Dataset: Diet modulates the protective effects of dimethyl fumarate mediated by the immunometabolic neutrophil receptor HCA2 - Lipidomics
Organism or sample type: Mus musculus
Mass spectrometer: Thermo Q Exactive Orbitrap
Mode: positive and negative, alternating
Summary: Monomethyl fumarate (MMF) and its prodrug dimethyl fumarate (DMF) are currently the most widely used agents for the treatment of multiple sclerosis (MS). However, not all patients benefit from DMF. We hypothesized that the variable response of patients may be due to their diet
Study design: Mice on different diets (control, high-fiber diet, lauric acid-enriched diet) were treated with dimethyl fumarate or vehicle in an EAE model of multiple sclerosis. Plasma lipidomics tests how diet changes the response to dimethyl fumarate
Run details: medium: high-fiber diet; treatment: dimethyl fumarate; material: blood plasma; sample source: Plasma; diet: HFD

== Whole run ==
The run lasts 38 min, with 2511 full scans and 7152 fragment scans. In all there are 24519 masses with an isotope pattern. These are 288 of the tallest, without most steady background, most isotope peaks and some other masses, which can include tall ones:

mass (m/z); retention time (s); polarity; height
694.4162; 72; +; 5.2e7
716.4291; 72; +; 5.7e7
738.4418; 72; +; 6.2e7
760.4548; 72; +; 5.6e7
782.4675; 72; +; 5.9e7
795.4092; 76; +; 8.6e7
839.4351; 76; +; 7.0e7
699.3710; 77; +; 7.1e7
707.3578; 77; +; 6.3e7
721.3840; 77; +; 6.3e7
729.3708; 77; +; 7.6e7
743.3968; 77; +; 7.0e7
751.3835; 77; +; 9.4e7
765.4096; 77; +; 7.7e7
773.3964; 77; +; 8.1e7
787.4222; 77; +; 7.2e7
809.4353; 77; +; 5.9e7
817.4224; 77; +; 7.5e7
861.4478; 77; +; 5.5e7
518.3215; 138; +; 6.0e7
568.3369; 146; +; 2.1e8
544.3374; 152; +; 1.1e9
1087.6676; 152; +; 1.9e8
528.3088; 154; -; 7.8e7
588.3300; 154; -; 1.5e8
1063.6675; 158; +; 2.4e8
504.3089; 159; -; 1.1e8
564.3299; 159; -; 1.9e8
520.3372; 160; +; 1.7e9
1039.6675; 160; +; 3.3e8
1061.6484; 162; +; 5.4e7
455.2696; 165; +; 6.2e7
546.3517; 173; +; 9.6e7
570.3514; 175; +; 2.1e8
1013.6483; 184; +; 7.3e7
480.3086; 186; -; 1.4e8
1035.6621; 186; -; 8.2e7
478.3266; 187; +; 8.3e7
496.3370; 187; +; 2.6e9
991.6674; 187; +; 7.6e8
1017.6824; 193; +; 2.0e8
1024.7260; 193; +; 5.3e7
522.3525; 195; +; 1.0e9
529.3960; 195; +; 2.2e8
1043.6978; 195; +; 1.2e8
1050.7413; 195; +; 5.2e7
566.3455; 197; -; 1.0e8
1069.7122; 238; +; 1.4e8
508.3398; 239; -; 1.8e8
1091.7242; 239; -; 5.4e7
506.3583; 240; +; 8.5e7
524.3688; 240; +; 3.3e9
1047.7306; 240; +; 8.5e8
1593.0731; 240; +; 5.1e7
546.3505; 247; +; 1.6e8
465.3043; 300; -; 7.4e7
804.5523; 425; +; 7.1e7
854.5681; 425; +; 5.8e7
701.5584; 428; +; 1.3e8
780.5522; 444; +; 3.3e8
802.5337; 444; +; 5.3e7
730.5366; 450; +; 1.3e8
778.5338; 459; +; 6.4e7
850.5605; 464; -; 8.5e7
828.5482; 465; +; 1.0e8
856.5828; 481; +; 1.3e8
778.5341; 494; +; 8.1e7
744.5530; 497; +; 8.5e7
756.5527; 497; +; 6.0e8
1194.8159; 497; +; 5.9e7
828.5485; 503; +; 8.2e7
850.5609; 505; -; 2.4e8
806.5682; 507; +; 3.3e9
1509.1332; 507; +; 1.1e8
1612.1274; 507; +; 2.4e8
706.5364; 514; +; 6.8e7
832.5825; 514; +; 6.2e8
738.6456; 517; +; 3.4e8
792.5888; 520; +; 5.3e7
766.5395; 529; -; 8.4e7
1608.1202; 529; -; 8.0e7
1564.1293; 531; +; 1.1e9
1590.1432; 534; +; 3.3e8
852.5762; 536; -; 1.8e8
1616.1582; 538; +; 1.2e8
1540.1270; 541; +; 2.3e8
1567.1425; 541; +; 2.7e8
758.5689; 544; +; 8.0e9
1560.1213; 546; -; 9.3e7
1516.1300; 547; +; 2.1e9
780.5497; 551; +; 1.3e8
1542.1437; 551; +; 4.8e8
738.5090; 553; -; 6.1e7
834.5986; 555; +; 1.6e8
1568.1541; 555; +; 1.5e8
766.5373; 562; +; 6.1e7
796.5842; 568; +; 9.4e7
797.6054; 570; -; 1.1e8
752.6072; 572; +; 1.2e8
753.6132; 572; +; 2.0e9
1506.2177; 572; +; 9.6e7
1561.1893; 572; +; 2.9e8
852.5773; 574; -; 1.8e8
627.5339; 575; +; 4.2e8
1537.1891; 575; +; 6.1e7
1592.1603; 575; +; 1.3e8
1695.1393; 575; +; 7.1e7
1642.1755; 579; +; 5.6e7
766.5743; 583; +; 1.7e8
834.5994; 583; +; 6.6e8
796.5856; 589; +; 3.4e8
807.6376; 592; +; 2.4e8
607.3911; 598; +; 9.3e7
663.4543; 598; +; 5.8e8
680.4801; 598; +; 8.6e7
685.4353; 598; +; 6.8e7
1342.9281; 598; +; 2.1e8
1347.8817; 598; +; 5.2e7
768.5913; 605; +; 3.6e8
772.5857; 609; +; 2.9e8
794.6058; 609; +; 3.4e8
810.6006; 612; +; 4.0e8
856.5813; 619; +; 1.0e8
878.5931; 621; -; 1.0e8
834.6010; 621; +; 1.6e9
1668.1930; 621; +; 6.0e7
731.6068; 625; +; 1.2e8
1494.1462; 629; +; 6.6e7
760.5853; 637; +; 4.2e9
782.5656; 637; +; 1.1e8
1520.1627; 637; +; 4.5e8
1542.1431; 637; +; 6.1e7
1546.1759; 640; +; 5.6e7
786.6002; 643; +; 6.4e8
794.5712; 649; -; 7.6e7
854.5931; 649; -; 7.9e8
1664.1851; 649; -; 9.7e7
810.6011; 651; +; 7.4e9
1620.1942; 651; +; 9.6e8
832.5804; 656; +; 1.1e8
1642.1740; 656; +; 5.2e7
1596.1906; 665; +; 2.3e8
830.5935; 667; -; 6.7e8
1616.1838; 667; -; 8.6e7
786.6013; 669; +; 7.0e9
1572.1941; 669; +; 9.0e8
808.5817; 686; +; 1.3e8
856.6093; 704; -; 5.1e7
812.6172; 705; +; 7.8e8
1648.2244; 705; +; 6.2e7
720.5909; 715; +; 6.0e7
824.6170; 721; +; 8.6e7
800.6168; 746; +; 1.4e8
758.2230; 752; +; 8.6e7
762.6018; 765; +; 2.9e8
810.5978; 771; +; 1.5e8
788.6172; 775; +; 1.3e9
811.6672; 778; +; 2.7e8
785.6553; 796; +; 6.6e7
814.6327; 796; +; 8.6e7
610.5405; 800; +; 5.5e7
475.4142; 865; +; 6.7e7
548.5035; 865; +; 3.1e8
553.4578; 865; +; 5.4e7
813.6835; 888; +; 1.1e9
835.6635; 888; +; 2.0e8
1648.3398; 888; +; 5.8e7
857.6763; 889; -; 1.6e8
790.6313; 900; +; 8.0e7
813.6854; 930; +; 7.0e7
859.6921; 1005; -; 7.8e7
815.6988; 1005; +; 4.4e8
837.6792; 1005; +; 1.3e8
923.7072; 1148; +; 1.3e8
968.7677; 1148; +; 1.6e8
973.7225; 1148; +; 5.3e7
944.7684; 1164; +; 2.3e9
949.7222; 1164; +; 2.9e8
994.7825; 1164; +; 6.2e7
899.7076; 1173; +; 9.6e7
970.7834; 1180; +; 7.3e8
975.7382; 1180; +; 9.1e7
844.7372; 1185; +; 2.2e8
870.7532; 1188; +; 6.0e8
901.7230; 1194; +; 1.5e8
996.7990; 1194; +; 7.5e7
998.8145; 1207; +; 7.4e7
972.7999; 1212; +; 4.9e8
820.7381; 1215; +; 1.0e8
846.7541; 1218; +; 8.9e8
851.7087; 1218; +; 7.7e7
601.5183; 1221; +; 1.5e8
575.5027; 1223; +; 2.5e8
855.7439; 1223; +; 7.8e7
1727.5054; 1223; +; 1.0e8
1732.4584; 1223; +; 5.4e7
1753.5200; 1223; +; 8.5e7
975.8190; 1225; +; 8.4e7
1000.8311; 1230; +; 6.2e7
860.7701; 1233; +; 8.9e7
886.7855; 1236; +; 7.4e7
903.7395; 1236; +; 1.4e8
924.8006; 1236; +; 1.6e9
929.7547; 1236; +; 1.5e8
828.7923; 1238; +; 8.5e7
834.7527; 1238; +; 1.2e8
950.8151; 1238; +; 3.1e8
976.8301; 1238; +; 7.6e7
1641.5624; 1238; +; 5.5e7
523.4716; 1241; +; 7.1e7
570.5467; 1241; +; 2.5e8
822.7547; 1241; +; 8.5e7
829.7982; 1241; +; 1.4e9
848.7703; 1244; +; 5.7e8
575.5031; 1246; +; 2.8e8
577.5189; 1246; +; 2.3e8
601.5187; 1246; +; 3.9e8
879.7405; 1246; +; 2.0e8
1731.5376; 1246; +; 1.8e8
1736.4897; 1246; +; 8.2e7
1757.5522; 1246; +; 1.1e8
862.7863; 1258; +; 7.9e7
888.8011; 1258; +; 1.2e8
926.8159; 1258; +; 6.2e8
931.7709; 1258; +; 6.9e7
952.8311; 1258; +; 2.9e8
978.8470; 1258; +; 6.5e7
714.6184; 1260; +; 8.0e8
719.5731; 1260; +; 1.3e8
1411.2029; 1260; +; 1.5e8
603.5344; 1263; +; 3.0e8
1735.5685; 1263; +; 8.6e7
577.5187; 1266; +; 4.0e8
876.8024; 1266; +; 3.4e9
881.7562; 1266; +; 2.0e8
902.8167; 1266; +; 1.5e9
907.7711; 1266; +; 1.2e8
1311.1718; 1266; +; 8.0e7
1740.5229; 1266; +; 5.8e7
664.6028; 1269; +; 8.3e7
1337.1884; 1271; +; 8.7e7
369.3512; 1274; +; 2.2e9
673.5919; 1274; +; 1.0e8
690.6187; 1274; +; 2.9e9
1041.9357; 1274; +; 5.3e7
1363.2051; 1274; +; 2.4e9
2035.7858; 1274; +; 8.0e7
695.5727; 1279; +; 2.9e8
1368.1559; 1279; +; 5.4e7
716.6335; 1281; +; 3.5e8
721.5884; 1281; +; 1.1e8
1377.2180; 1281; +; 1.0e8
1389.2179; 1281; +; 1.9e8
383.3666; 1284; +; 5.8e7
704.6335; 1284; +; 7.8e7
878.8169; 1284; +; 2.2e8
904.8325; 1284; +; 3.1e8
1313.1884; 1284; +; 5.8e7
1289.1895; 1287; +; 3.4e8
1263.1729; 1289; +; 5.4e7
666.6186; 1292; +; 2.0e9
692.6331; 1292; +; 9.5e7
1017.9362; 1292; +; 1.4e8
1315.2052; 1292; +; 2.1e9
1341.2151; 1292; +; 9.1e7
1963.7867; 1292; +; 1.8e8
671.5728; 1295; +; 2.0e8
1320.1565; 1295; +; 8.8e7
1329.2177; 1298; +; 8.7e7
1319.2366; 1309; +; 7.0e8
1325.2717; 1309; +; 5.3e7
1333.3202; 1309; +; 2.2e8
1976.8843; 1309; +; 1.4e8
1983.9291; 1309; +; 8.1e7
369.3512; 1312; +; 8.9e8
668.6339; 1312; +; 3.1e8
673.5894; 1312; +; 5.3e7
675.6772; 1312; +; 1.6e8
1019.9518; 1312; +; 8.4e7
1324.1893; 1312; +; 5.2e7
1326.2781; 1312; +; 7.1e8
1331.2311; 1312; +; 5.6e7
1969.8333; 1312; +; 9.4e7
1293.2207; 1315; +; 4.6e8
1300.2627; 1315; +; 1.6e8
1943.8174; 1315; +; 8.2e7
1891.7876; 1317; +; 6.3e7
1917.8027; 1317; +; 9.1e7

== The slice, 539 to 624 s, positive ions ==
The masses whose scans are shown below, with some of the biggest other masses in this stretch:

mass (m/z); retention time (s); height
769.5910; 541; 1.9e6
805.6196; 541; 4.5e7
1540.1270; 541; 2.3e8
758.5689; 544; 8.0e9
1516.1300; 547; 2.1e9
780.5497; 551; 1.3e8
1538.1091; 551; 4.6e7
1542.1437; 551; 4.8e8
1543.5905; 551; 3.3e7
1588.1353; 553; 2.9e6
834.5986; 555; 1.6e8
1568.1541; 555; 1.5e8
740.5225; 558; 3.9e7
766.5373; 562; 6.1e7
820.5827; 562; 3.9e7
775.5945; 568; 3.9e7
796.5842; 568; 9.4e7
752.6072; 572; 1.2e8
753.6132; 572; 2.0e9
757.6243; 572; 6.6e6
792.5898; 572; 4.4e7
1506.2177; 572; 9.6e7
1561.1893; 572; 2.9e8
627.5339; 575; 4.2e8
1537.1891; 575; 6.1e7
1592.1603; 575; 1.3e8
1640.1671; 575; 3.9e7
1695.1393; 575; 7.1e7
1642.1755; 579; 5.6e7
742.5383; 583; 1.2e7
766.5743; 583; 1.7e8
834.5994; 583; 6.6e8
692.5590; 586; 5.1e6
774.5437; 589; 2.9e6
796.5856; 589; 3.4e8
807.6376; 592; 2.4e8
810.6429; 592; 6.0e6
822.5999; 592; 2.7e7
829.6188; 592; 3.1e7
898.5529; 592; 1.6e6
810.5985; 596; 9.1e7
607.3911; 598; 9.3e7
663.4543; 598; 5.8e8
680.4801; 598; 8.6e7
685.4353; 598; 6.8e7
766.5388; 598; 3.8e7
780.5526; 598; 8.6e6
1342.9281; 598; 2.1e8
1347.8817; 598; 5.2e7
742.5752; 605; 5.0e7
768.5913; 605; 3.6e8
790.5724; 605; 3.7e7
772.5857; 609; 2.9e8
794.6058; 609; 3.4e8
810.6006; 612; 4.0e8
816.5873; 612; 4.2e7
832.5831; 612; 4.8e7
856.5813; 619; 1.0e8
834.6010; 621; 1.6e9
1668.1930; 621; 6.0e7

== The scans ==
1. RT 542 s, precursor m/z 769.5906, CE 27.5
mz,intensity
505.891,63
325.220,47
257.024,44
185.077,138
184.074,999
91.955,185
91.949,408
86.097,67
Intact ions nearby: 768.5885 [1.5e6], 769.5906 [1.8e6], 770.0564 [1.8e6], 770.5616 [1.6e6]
Tentatively the lipid PC O-36:4 (C44H82NO7P, [M+H]+). The selected precursor is its M+1 isotope peak. The spectrum may be mixed.

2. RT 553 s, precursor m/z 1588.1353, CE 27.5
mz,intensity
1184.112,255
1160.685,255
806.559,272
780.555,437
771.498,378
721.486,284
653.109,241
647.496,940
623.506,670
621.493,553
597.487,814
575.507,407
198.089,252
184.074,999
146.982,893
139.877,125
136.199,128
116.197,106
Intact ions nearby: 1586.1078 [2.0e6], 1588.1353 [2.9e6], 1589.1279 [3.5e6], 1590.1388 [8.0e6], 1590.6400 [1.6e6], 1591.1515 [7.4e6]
Ion formula probably C90H161N2O16P2+. Another ion of the same compound would help confirm this. Some main peaks are unassigned, so the spectrum may be mixed.

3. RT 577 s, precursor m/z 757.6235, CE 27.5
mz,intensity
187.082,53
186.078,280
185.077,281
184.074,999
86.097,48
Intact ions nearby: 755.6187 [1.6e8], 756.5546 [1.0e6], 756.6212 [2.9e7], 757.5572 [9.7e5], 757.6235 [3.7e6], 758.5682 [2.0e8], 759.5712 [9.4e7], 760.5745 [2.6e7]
SM 38:2;O2, C43H85N2O6P, [M+H]+; sphingomyelin by its class-specific fragments.
Fragment ions:
- m/z 86.097 C5H12N+
- m/z 184.074 C5H15NO4P+

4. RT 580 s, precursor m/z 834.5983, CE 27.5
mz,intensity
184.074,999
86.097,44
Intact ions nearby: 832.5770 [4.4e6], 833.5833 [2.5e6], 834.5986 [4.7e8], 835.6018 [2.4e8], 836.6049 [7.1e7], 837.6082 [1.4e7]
phosphatidylcholine; PC 40:6; C48H84NO8P; [M+H]+. Only the total of carbons and double bonds is known.
Fragment ions:
- m/z 86.097 C5H12N+
- m/z 184.074 C5H15NO4P+

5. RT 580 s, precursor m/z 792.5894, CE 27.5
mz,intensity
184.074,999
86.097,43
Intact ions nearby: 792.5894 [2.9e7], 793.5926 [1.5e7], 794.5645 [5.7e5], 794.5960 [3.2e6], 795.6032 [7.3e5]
[M+H]+ of PC O-38:6, C46H82NO7P (rule-based lipid annotation).
Fragment ions:
- m/z 86.097 C5H12N+
- m/z 184.074 C5H15NO4P+

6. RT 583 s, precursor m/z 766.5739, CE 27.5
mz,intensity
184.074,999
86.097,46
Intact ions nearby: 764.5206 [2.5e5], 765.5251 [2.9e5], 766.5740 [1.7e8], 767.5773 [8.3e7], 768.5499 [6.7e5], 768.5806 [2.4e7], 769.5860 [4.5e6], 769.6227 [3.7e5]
Lipid: PC O-36:5 (C44H80NO7P, [M+H]+).
Fragment ions:
- m/z 86.097 C5H12N+
- m/z 184.074 C5H15NO4P+

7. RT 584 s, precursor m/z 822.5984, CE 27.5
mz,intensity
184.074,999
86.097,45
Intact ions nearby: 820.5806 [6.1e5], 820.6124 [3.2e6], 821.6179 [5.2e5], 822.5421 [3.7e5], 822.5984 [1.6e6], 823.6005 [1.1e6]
The ion is C47H85NO8P+. Class: Glycerophospholipids.
Fragment ions:
- m/z 86.097 C5H12N+
- m/z 184.074 C5H15NO4P+

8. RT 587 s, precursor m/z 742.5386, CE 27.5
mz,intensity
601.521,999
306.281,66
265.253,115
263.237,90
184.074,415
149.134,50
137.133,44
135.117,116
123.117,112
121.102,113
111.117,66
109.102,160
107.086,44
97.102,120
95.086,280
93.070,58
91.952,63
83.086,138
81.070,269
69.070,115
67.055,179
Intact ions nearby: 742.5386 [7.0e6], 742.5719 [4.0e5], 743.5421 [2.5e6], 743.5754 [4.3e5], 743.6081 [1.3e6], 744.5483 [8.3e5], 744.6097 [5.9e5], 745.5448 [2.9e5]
The ion is C41H77NO8P+. Class: Glycerophospholipids.
Fragment ions:
- m/z 67.055 C5H7+
- m/z 69.070 C5H9+
- m/z 81.070 C6H9+
- m/z 83.086 C6H11+
- m/z 93.070 C7H9+
- m/z 95.086 C7H11+
- m/z 97.102 C7H13+
- m/z 107.086 C8H11+
- m/z 109.102 C8H13+
- m/z 111.117 C8H15+
- m/z 121.102 C9H13+
- m/z 123.117 C9H15+
- m/z 135.117 C10H15+
- m/z 137.133 C10H17+
- m/z 149.134 C11H17+
- m/z 184.074 C5H15NO4P+
- m/z 263.237 C18H31O+
- m/z 265.253 C18H33O+
- m/z 306.281 C20H36NO+
- m/z 601.521 C39H69O4+ (C2H8NO4P lost)

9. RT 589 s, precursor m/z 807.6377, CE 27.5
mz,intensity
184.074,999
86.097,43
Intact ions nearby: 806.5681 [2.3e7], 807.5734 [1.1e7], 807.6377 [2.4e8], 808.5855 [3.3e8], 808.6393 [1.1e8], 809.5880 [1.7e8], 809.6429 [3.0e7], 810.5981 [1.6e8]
Probably SM 42:5;O2, C47H87N2O6P, as [M+H]+. Another ion of the same compound would help confirm this.
Fragment ions:
- m/z 86.097 C5H12N+
- m/z 184.074 C5H15NO4P+

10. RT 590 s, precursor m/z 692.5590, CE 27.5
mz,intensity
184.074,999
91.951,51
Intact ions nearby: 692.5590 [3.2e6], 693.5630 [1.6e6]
Lipid PC O-30:0 (C38H78NO7P, [M+H]+); chains and positions are not fixed.
Fragment ions:
- m/z 184.074 C5H15NO4P+

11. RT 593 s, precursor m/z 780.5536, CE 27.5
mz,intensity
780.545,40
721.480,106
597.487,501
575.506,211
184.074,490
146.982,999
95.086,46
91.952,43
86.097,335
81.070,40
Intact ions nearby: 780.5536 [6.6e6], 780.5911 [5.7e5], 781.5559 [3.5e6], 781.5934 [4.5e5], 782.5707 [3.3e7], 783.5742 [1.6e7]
C42H80NNaO8P+; most likely C42H80NO8P as [M+Na]+. No structure assigned. Class: Glycerophospholipids.
Fragment ions:
- m/z 81.070 C6H9+
- m/z 86.097 C5H12N+
- m/z 95.086 C7H11+
- m/z 146.982 C2H5NaO4P+
- m/z 721.480 C39H71NaO8P+ (C3H9N lost)
- m/z 780.545 C42H80NNaO8P+ (precursor)

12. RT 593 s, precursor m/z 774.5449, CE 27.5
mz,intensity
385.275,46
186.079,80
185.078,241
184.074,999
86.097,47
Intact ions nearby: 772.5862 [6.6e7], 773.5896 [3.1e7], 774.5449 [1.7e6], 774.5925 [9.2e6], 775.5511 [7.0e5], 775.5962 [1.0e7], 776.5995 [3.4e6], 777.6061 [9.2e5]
The ion is C45H77NO7P+. Class: Glycerophospholipids.
Fragment ions:
- m/z 86.097 C5H12N+
- m/z 184.074 C5H15NO4P+

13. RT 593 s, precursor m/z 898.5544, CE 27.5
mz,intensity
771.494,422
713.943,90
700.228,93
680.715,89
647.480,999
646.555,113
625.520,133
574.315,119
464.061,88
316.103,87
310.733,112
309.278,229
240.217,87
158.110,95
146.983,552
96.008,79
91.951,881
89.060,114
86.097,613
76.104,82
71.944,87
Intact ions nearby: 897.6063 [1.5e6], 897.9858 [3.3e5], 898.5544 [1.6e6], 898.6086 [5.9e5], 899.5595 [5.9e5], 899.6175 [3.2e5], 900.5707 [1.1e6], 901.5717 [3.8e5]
Small ions: 96.008 C4H2NO2+, 89.060 C4H9O2+, 86.097 C5H12N+. Formula: undetermined. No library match.

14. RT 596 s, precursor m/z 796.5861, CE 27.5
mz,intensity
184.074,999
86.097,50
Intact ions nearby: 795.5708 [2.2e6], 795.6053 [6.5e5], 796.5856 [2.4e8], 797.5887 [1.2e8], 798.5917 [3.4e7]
Ion formula probably C45H83NO8P+.
Fragment ions:
- m/z 86.097 C5H12N+
- m/z 184.074 C5H15NO4P+

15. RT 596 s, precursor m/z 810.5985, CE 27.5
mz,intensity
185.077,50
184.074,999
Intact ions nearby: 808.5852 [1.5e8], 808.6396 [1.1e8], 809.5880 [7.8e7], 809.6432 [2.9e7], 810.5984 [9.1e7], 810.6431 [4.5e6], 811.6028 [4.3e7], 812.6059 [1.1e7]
[M+H]+ of PC 38:4, C46H84NO8P (rule-based lipid annotation). Only the total of carbons and double bonds is known.
Fragment ions:
- m/z 184.074 C5H15NO4P+

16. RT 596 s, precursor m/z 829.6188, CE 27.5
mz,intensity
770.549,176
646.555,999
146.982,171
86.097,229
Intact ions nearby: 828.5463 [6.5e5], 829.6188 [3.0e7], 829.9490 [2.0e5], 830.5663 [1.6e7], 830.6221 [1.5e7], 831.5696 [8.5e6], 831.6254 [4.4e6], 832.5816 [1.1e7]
Elutes with scan 9, and the two masses fit one molecule, C47H87N2O6P, as [M+H]+ there and [M+Na]+ here. Lipid SM 42:5;O2 (C47H87N2O6P, [M+Na]+); chains and positions are not fixed.
Fragment ions:
- m/z 86.097 C5H12N+
- m/z 146.982 C2H5NaO4P+
- m/z 770.549 C44H78NNaO6P+ (C3H9N lost)

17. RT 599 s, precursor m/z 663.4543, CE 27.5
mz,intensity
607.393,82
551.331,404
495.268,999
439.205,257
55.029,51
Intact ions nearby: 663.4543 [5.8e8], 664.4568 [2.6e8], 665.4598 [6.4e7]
Level 2: Tris(2,4-di-tert-butylphenyl)phosphate | C42H63O4P | [M+H]+ | CC(C)(C)c1ccc(OP(=O)(Oc2ccc(C(C)(C)C)cc2C(C)(C)C)Oc2ccc(C(C)(C)C)cc2C(C)(C)C)c(C(C)(C)C)c1.
Fragment ions:
- m/z 439.205 C26H32O4P+
- m/z 495.268 C30H40O4P+ (C12H24 lost)
- m/z 551.331 C34H48O4P+ (C8H16 lost)
- m/z 607.393 C38H56O4P+ (C4H8 lost)

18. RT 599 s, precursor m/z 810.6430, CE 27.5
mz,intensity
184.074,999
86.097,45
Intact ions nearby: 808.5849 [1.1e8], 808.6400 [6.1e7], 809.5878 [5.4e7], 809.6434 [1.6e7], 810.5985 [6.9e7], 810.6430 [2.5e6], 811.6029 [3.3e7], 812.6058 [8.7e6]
Ion formula probably C47H89NO7P+. The spectrum may be mixed.
Fragment ions:
- m/z 86.097 C5H12N+
- m/z 184.074 C5H15NO4P+

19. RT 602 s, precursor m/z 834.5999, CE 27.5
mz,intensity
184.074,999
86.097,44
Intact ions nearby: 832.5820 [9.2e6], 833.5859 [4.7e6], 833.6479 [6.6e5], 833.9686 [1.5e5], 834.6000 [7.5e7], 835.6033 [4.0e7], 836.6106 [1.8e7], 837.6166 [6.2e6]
C48H85NO8P+; most likely C48H84NO8P as [M+H]+. No structure assigned. Class: Glycerophospholipids.
Fragment ions:
- m/z 86.097 C5H12N+
- m/z 184.074 C5H15NO4P+

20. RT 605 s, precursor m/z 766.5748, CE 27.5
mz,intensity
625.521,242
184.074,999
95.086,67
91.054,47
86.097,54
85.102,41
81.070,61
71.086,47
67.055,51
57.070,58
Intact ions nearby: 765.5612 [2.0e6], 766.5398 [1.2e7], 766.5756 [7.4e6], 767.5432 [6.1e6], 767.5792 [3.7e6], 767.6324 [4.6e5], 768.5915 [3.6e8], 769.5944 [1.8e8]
The ion is C44H81NO7P+. Class: Glycerophospholipids.
Fragment ions:
- m/z 57.070 C4H9+
- m/z 67.055 C5H7+
- m/z 71.086 C5H11+
- m/z 81.070 C6H9+
- m/z 85.102 C6H13+
- m/z 86.097 C5H12N+
- m/z 91.054 C7H7+
- m/z 95.086 C7H11+
- m/z 184.074 C5H15NO4P+

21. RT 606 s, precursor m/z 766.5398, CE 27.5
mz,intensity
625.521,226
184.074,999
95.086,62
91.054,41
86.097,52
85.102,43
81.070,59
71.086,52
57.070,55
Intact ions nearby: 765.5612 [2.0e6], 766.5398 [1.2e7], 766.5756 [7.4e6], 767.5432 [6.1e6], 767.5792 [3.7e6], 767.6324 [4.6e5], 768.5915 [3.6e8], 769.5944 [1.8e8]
The ion is C43H77NO8P+.
Fragment ions:
- m/z 57.070 C4H9+
- m/z 71.086 C5H11+
- m/z 81.070 C6H9+
- m/z 85.102 C6H13+
- m/z 86.097 C5H12N+
- m/z 91.054 C7H7+
- m/z 95.086 C7H11+
- m/z 184.074 C5H15NO4P+
- m/z 625.521 C41H69O4+ (C2H8NO4P lost)

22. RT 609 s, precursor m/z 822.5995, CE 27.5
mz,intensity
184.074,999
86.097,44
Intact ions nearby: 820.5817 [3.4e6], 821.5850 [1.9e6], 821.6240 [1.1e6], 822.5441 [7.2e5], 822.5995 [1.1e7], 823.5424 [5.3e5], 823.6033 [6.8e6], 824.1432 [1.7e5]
Ion formula probably C47H85NO8P+.
Fragment ions:
- m/z 86.097 C5H12N+
- m/z 184.074 C5H15NO4P+

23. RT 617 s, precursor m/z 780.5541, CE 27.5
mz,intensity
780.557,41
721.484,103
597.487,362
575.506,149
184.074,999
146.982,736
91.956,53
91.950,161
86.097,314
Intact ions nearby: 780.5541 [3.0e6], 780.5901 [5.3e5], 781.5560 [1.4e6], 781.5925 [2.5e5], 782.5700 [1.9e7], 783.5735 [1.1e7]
The ion is C42H80NNaO8P+. Class: Glycerophospholipids. Another ion of the same compound would help confirm this.
Fragment ions:
- m/z 86.097 C5H12N+
- m/z 146.982 C2H5NaO4P+
- m/z 721.484 C39H71NaO8P+ (C3H9N lost)
- m/z 780.557 C42H80NNaO8P+ (precursor)

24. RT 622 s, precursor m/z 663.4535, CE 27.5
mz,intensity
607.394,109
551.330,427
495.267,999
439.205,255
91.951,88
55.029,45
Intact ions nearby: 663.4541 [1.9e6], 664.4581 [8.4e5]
Level 2: Tris(2,4-di-tert-butylphenyl)phosphate | C42H63O4P | [M+H]+ | CC(C)(C)c1ccc(OP(=O)(Oc2ccc(C(C)(C)C)cc2C(C)(C)C)Oc2ccc(C(C)(C)C)cc2C(C)(C)C)c(C(C)(C)C)c1. Class: Organic acids and derivatives / Organic phosphoric acids and derivatives.
Fragment ions:
- m/z 439.205 C26H32O4P+
- m/z 495.267 C30H40O4P+ (C12H24 lost)
- m/z 551.330 C34H48O4P+ (C8H16 lost)
- m/z 607.394 C38H56O4P+ (C4H8 lost)

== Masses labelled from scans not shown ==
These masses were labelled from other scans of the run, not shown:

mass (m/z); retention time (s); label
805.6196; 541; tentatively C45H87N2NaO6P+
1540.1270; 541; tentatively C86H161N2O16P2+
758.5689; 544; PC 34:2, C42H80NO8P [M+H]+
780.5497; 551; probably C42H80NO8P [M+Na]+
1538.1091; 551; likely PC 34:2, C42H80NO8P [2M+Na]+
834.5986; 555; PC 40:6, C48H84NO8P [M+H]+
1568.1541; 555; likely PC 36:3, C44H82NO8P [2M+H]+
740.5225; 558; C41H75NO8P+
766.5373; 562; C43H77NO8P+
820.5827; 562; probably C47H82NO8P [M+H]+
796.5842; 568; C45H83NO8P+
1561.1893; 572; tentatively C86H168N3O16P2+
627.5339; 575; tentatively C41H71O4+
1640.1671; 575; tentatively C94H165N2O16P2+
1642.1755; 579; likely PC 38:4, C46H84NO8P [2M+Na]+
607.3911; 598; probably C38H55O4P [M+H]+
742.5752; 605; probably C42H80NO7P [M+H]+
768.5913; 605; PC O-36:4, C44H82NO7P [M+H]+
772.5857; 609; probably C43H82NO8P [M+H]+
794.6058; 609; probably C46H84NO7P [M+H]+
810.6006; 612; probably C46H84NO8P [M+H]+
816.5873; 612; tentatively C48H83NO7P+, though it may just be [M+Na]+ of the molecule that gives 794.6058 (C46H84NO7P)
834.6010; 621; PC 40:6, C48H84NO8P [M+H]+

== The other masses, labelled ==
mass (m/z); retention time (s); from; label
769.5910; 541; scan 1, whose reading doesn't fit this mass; unknown
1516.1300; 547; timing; probably [2M+H]+ of the molecule that gives 758.5689 (PC 34:2)
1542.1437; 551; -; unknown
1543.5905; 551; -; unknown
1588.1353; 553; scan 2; tentatively C90H161N2O16P2+ (the spectrum may be mixed)
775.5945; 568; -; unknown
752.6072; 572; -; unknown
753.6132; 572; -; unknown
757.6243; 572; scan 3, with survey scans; probably an isotope peak of 753.6132, and not the ion that its scan alone suggests
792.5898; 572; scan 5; PC O-38:6, C46H82NO7P [M+H]+
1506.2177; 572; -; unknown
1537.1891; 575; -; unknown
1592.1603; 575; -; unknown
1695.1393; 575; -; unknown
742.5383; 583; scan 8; C41H77NO8P+
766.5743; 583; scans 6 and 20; PC O-36:5, C44H80NO7P [M+H]+
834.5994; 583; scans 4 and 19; PC 40:6, C48H84NO8P [M+H]+
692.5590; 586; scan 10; PC O-30:0, C38H78NO7P [M+H]+
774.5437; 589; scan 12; C45H77NO7P+
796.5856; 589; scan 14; tentatively C45H83NO8P+
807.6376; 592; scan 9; likely SM 42:5;O2, C47H87N2O6P [M+H]+
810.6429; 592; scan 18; tentatively C47H89NO7P+ (the spectrum may be mixed)
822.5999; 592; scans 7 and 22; C47H85NO8P+
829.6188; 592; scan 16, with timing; probably [M+Na]+ of the molecule that gives 807.6376 (likely SM 42:5;O2)
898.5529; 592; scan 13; unknown
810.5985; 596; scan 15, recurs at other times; PC 38:4, C46H84NO8P [M+H]+ (perhaps background, or a peak's tail)
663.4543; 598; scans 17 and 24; putatively Tris(2,4-di-tert-butylphenyl)phosphate, C42H63O4P [M+H]+, usually a lab contaminant
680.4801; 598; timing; probably [M+NH4]+ of the molecule that gives 663.4543 (putatively Tris(2,4-di-tert-butylphenyl)phosphate), usually a lab contaminant
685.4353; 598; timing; probably [M+Na]+ of the molecule that gives 663.4543 (putatively Tris(2,4-di-tert-butylphenyl)phosphate), usually a lab contaminant
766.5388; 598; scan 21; C43H77NO8P+
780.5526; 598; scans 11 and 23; probably C42H80NO8P [M+Na]+
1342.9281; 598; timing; probably [2M+NH4]+ of the molecule that gives 663.4543 (putatively Tris(2,4-di-tert-butylphenyl)phosphate), usually a lab contaminant
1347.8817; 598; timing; probably [2M+Na]+ of the molecule that gives 663.4543 (putatively Tris(2,4-di-tert-butylphenyl)phosphate), usually a lab contaminant
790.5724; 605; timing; probably [M+Na]+ of the molecule that gives 768.5913 (PC O-36:4)
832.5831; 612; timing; probably [M+Na]+ of the molecule that gives 810.6006 (C46H84NO8P)
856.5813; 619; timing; probably [M+Na]+ of the molecule that gives 834.6010 (PC 40:6)
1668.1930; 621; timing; probably [2M+H]+ of the molecule that gives 834.6010 (PC 40:6)

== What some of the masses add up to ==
- At 544 s, 2 masses probably come from one molecule, PC 34:2 (C42H80NO8P): 758.5689 [M+H]+ and 1516.1300 [2M+H]+.
- At 592 s, 2 masses probably come from one molecule, likely SM 42:5;O2 (C47H87N2O6P): 807.6376 [M+H]+ and 829.6188 [M+Na]+.
- At 598 s, 5 masses probably come from one molecule, putatively Tris(2,4-di-tert-butylphenyl)phosphate (C42H63O4P), usually a lab contaminant: 663.4543 [M+H]+, 685.4353 [M+Na]+, 680.4801 [M+NH4]+, 1347.8817 [2M+Na]+ and 1342.9281 [2M+NH4]+.
- At 605 s, 2 masses probably come from one molecule, PC O-36:4 (C44H82NO7P): 768.5913 [M+H]+ and 790.5724 [M+Na]+.
- At 612 s, 2 masses probably come from one molecule, C46H84NO8P: 810.6006 [M+H]+ and 832.5831 [M+Na]+.
- At 621 s, 3 masses probably come from one molecule, PC 40:6 (C48H84NO8P): 834.6010 [M+H]+, 856.5813 [M+Na]+ and 1668.1930 [2M+H]+.